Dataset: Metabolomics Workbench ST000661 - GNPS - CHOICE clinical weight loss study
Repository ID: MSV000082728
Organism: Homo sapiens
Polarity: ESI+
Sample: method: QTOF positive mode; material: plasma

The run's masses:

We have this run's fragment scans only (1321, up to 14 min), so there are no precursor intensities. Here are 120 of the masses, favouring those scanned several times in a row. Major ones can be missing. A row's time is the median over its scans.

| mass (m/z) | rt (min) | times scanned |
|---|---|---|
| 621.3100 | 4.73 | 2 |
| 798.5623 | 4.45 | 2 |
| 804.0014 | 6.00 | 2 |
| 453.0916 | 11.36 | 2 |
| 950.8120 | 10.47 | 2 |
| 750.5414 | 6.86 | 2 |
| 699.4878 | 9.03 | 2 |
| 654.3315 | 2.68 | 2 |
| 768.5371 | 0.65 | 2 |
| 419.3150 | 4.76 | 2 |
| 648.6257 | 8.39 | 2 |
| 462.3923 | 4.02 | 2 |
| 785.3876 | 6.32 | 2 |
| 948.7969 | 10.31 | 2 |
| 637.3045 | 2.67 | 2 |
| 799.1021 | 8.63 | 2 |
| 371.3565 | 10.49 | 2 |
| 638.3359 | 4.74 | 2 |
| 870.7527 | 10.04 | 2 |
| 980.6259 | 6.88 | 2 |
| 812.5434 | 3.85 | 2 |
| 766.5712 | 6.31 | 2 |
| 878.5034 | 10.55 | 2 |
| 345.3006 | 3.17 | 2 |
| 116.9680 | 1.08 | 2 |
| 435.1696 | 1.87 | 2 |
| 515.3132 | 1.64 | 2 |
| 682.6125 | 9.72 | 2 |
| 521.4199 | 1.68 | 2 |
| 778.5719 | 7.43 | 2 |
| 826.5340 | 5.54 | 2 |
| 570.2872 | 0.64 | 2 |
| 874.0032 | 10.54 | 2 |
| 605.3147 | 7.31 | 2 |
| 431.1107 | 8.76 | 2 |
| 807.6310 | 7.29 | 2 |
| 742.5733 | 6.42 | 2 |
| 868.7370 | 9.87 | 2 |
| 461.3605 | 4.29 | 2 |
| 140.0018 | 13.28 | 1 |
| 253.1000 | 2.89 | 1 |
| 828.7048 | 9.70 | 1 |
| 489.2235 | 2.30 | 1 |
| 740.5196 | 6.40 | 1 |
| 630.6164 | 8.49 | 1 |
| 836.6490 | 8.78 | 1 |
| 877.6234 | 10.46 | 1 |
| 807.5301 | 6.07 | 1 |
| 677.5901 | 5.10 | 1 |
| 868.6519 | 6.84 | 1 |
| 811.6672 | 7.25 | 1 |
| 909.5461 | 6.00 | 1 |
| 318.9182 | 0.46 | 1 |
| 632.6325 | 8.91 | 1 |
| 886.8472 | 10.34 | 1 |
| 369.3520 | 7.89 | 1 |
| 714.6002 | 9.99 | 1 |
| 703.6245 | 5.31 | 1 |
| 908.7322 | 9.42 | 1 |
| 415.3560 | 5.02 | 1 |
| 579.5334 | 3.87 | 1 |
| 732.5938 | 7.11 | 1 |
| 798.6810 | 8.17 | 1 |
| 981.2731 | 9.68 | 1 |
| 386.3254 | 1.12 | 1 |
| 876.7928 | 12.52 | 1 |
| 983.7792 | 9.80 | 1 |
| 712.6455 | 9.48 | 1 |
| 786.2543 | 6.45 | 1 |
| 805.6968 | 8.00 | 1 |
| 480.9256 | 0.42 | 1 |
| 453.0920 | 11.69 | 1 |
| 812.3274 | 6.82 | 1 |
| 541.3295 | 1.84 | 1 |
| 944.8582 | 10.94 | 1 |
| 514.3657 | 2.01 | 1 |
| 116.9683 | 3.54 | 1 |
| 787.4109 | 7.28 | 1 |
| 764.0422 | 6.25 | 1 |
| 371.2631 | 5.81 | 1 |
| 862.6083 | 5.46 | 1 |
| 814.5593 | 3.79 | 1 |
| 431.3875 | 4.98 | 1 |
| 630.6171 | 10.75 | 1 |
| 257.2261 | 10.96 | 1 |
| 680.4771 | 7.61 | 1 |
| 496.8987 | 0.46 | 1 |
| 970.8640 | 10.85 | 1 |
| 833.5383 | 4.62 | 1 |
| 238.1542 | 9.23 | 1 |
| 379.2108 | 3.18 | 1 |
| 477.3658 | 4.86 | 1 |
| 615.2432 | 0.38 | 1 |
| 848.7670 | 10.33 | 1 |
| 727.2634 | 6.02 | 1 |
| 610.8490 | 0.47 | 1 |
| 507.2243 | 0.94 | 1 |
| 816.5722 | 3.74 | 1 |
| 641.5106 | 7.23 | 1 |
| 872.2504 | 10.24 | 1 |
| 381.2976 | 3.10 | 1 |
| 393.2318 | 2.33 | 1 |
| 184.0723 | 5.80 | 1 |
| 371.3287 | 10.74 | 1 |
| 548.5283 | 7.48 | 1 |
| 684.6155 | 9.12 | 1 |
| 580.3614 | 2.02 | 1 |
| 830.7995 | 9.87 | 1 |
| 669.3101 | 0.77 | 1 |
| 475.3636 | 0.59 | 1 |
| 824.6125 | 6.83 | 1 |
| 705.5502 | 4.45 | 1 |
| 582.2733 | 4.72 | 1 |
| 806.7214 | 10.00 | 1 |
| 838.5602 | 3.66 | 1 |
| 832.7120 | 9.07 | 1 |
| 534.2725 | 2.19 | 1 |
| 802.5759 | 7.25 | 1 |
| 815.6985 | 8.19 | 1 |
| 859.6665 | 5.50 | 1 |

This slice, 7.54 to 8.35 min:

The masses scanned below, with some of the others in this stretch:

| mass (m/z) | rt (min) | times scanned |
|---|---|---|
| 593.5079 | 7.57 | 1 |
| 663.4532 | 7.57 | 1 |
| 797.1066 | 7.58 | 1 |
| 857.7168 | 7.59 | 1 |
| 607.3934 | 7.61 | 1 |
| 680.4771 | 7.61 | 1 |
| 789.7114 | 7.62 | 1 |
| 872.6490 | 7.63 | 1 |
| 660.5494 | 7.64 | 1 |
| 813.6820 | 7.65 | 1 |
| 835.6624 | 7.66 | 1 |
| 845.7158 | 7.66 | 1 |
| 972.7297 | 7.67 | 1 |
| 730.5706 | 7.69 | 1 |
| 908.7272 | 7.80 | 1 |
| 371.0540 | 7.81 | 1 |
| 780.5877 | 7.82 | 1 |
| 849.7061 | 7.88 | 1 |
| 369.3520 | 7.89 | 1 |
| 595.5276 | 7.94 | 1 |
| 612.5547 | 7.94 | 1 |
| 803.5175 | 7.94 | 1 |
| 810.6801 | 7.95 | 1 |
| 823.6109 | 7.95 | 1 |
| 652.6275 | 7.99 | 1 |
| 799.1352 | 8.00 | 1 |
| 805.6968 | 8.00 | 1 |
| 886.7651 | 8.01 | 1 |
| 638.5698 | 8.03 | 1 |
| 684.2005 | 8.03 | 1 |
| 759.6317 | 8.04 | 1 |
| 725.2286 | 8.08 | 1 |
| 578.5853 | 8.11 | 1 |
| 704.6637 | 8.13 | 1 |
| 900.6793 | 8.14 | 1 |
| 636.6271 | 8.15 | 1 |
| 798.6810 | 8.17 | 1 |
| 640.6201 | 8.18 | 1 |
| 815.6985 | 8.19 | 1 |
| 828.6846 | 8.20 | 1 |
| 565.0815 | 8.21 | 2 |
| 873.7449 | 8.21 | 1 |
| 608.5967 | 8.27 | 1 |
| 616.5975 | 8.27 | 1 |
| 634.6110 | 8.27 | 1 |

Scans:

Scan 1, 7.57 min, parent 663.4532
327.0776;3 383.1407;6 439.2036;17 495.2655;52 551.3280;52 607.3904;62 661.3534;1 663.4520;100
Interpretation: Neutral losses: C4H8 (butene) to 607.3904. [M+H]+, C42H63O4P, CC(C)(C)c1ccc(OP(=O)(Oc2ccc(C(C)(C)C)cc2C(C)(C)C)Oc2ccc(C(C)(C)C)cc2C(C)(C)C)c(C(C)(C)C)c1, Tris(2,4-di-tert-butylphenyl)phosphate [level 2] Stereochemistry is not determined.

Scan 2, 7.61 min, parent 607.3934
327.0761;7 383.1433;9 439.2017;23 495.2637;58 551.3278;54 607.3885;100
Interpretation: Assigned ions: 551.3278 C34H48O4P+, 495.2637 C30H40O4P+, 439.2017 C26H32O4P+, 383.1433 C22H24O4P+. Ion C38H56O4P+, likely [M+H]+ of C38H55O4P; structure open. Estimated probability 0.86.
Structure candidates for C38H55O4P [M+H]+, most likely first: CC(C)(C)c1ccc(OP(=O)(Oc2ccc(C(C)(C)C)cc2C(C)(C)C)Oc2ccc(C(C)(C)C)cc2C(C)(C)C)cc1 (in silico) 0.16 | (2-tert-butylphenyl) bis(2,4-ditert-butylphenyl) phosphate, CC(C)(C)c1ccc(OP(=O)(Oc2ccccc2C(C)(C)C)Oc2ccc(C(C)(C)C)cc2C(C)(C)C)c(C(C)(C)C)c1 0.04 | other 0.80

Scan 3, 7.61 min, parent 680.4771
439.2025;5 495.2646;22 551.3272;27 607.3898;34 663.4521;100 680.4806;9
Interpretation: Elutes with scan 1, and the two masses fit one molecule, C42H63O4P, as [M+H]+ there and [M+NH4]+ here. Mass differences fit NH3 to 663.4521. Likely Tris(2,4-di-tert-butylphenyl)phosphate, CC(C)(C)c1ccc(OP(=O)(Oc2ccc(C(C)(C)C)cc2C(C)(C)C)Oc2ccc(C(C)(C)C)cc2C(C)(C)C)c(C(C)(C)C)c1 (C42H63O4P, [M+NH4]+). Estimated probability 0.73. Likely class: Organic phosphoric acids and derivatives.
Structure candidates for C42H63O4P [M+NH4]+, most likely first: Tris(2,4-di-tert-butylphenyl)phosphate, CC(C)(C)c1ccc(OP(=O)(Oc2ccc(C(C)(C)C)cc2C(C)(C)C)Oc2ccc(C(C)(C)C)cc2C(C)(C)C)c(C(C)(C)C)c1 0.73 | tris(3,5-ditert-butylphenyl) phosphate, CC(C)(C)c1cc(OP(=O)(Oc2cc(C(C)(C)C)cc(C(C)(C)C)c2)Oc2cc(C(C)(C)C)cc(C(C)(C)C)c2)cc(C(C)(C)C)c1 0.04 | other 0.23

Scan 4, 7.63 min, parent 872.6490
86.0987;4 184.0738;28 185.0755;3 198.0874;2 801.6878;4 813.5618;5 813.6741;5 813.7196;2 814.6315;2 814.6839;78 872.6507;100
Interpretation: Ion formula probably C50H92NNaO7P+.

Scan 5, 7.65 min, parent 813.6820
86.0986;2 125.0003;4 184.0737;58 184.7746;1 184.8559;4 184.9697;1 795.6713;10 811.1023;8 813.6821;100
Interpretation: Peaks explained: 795.6713 C47H92N2O5P+, 184.0737 C5H15NO4P+, 125.0003 C2H6O4P+. [M+H]+ of SM 42:2;O2, C47H93N2O6P (rule-based lipid annotation). Only the total of carbons and double bonds is known.

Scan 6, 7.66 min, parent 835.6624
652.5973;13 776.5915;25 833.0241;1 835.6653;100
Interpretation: Appears at about the same time as scan 5, and the two masses fit one molecule, C47H93N2O6P, as [M+H]+ there and [M+Na]+ here. Mass differences fit C3H9N to 776.5915. Probably SM 42:2;O2, C47H93N2O6P, as [M+Na]+. Estimated probability 0.82.

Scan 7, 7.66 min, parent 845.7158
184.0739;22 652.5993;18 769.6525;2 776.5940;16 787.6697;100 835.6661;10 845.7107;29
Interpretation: Ion formula probably C48H97N2O9+. This ion alone may not settle the call. Estimated probability 0.51.

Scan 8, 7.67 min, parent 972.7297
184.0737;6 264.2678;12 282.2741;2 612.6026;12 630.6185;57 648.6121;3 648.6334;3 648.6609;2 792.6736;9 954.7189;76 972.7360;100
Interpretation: Mass differences fit H2O to 954.7189, C6H12O6 to 792.6736. Fragment formulas: 954.7189 C54H100NO12+, 630.6185 C42H80NO2+, 264.2678 C18H34N+. A weak lead: Hex2Cer 42:2;O2, C54H101NO13, [M+H]+. Estimated probability 0.58.

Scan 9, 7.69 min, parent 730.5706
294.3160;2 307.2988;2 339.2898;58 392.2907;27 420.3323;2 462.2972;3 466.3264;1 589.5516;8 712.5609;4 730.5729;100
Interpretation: Mass differences fit C2H8NO4P to 589.5516. Assigned product ions: 712.5609 C41H79NO6P+, 462.2972 C23H45NO6P+, 392.2907 C20H43NO4P+, 339.2898 C21H39O3+. A weak lead: PE O-36:2, C41H80NO7P, [M+H]+. Estimated probability 0.55.

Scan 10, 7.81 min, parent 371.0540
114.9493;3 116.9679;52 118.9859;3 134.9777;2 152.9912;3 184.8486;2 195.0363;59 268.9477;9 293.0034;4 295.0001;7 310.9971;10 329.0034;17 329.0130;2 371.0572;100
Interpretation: Reads as metal adduct ion. Estimated probability 0.78.

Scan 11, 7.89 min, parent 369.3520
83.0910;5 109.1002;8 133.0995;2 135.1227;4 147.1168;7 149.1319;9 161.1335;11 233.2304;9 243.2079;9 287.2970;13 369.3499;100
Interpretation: Composition C27H45+; not identified further. A better scan would help confirm this.

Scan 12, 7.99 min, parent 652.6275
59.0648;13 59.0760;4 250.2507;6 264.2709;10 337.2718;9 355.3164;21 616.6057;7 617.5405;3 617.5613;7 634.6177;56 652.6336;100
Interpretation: Reads as inorganic or metal-containing ion. A better scan would help confirm this. Estimated probability 0.70.

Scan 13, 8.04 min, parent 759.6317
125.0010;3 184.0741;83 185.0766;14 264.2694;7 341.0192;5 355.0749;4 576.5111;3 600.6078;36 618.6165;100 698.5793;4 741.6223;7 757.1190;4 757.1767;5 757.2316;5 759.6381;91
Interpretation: Mass differences fit C2H8NO4P to 618.6165. Fragments: 618.6165 C41H80NO2+, 184.0741 C5H15NO4P+. Ion formula probably C43H88N2O6P+. Estimated probability 0.86.

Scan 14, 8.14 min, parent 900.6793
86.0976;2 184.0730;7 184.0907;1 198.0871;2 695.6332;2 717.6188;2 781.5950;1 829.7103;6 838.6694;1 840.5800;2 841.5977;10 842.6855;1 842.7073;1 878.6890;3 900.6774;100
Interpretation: Composition C52H96NNaO7P+; not identified further. Estimated probability 0.97.

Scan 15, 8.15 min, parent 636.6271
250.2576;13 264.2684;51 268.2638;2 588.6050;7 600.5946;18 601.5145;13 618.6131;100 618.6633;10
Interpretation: Ion formula probably C41H82NO3+. This ion alone may not settle the call.

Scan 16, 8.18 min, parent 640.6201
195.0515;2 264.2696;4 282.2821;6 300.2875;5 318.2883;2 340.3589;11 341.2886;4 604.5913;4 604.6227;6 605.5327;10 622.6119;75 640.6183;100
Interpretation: Mass differences fit H2O to 622.6119. Formula candidates: C40H82NO4+ 0.95. The first would be C40H81NO4 as [M+H]+. If C40H82NO4+: assigned ions: 622.6119 C40H80NO3+, 340.3589 C22H46NO+. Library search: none.

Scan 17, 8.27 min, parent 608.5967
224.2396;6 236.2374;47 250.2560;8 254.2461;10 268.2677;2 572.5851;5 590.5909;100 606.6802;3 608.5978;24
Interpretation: Mass differences fit H2O to 590.5909. Assigned ions: 590.5909 C39H76NO2+, 236.2374 C16H30N+. A weak lead: Cer 39:1;O2, C39H77NO3, [M+H]+. Estimated probability 0.62.

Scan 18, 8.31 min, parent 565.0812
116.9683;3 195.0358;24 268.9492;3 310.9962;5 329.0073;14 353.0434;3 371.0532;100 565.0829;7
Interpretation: Formula candidates: C27H22N2O8PS+ 0.13. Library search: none.

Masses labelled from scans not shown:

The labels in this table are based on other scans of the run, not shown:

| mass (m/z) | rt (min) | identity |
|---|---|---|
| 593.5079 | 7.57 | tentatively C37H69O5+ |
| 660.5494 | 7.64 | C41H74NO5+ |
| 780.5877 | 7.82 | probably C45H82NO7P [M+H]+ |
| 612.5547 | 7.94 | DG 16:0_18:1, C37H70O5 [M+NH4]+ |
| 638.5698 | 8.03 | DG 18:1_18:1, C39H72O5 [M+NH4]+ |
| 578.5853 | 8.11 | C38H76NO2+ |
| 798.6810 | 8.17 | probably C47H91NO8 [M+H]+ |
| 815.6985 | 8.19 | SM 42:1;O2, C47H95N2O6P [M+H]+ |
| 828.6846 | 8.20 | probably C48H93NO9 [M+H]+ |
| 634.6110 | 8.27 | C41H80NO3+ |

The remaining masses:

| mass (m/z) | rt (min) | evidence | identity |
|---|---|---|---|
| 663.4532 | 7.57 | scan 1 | putatively Tris(2,4-di-tert-butylphenyl)phosphate, C42H63O4P [M+H]+, usually a lab contaminant |
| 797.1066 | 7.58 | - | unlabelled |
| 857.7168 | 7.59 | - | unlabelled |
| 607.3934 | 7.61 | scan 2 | probably C38H55O4P [M+H]+ |
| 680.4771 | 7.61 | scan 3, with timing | probably [M+NH4]+ of the molecule that gives 663.4532 (putatively Tris(2,4-di-tert-butylphenyl)phosphate), usually a lab contaminant |
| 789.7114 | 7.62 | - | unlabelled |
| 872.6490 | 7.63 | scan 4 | tentatively C50H92NNaO7P+ |
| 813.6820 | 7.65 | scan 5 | SM 42:2;O2, C47H93N2O6P [M+H]+ |
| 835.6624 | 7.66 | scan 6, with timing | probably [M+Na]+ of the molecule that gives 813.6820 (SM 42:2;O2) |
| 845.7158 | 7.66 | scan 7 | tentatively C48H97N2O9+ |
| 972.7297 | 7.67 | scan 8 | tentatively Hex2Cer 42:2;O2, C54H101NO13 [M+H]+ |
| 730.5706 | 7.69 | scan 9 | tentatively PE O-36:2, C41H80NO7P [M+H]+ |
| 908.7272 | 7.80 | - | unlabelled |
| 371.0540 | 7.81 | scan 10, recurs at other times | probably a metal adduct ion (perhaps background, or a peak's tail) |
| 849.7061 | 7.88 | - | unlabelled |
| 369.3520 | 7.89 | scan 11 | probably C27H45+ |
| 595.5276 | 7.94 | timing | probably [M+H]+ of the molecule that gives 612.5547 (DG 16:0_18:1) |
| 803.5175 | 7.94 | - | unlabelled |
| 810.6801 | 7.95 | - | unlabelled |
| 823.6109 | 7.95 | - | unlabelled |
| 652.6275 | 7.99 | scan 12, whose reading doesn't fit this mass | unlabelled |
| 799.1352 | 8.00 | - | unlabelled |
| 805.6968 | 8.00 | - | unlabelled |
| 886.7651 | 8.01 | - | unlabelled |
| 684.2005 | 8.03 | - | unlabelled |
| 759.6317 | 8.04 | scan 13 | tentatively C43H88N2O6P+ |
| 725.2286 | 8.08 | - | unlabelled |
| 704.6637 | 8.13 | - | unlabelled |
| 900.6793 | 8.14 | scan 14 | C52H96NNaO7P+ |
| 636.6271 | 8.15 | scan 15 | tentatively C41H82NO3+ |
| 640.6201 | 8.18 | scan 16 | unlabelled |
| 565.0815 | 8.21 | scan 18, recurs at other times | unlabelled (perhaps background, or a peak's tail) |
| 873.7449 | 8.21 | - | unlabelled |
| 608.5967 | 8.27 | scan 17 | tentatively Cer 39:1;O2, C39H77NO3 [M+H]+ |
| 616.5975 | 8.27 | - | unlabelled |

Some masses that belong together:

- At 7.57 min, 2 masses probably come from one molecule, putatively Tris(2,4-di-tert-butylphenyl)phosphate (C42H63O4P), usually a lab contaminant: 663.4532 [M+H]+ and 680.4771 [M+NH4]+.
- At 7.65 min, 2 masses probably come from one molecule, SM 42:2;O2 (C47H93N2O6P): 813.6820 [M+H]+ and 835.6624 [M+Na]+.
- At 7.94 min, 2 masses probably come from one molecule, DG 16:0_18:1 (C37H70O5): 612.5547 [M+NH4]+ and 595.5276 [M+H]+.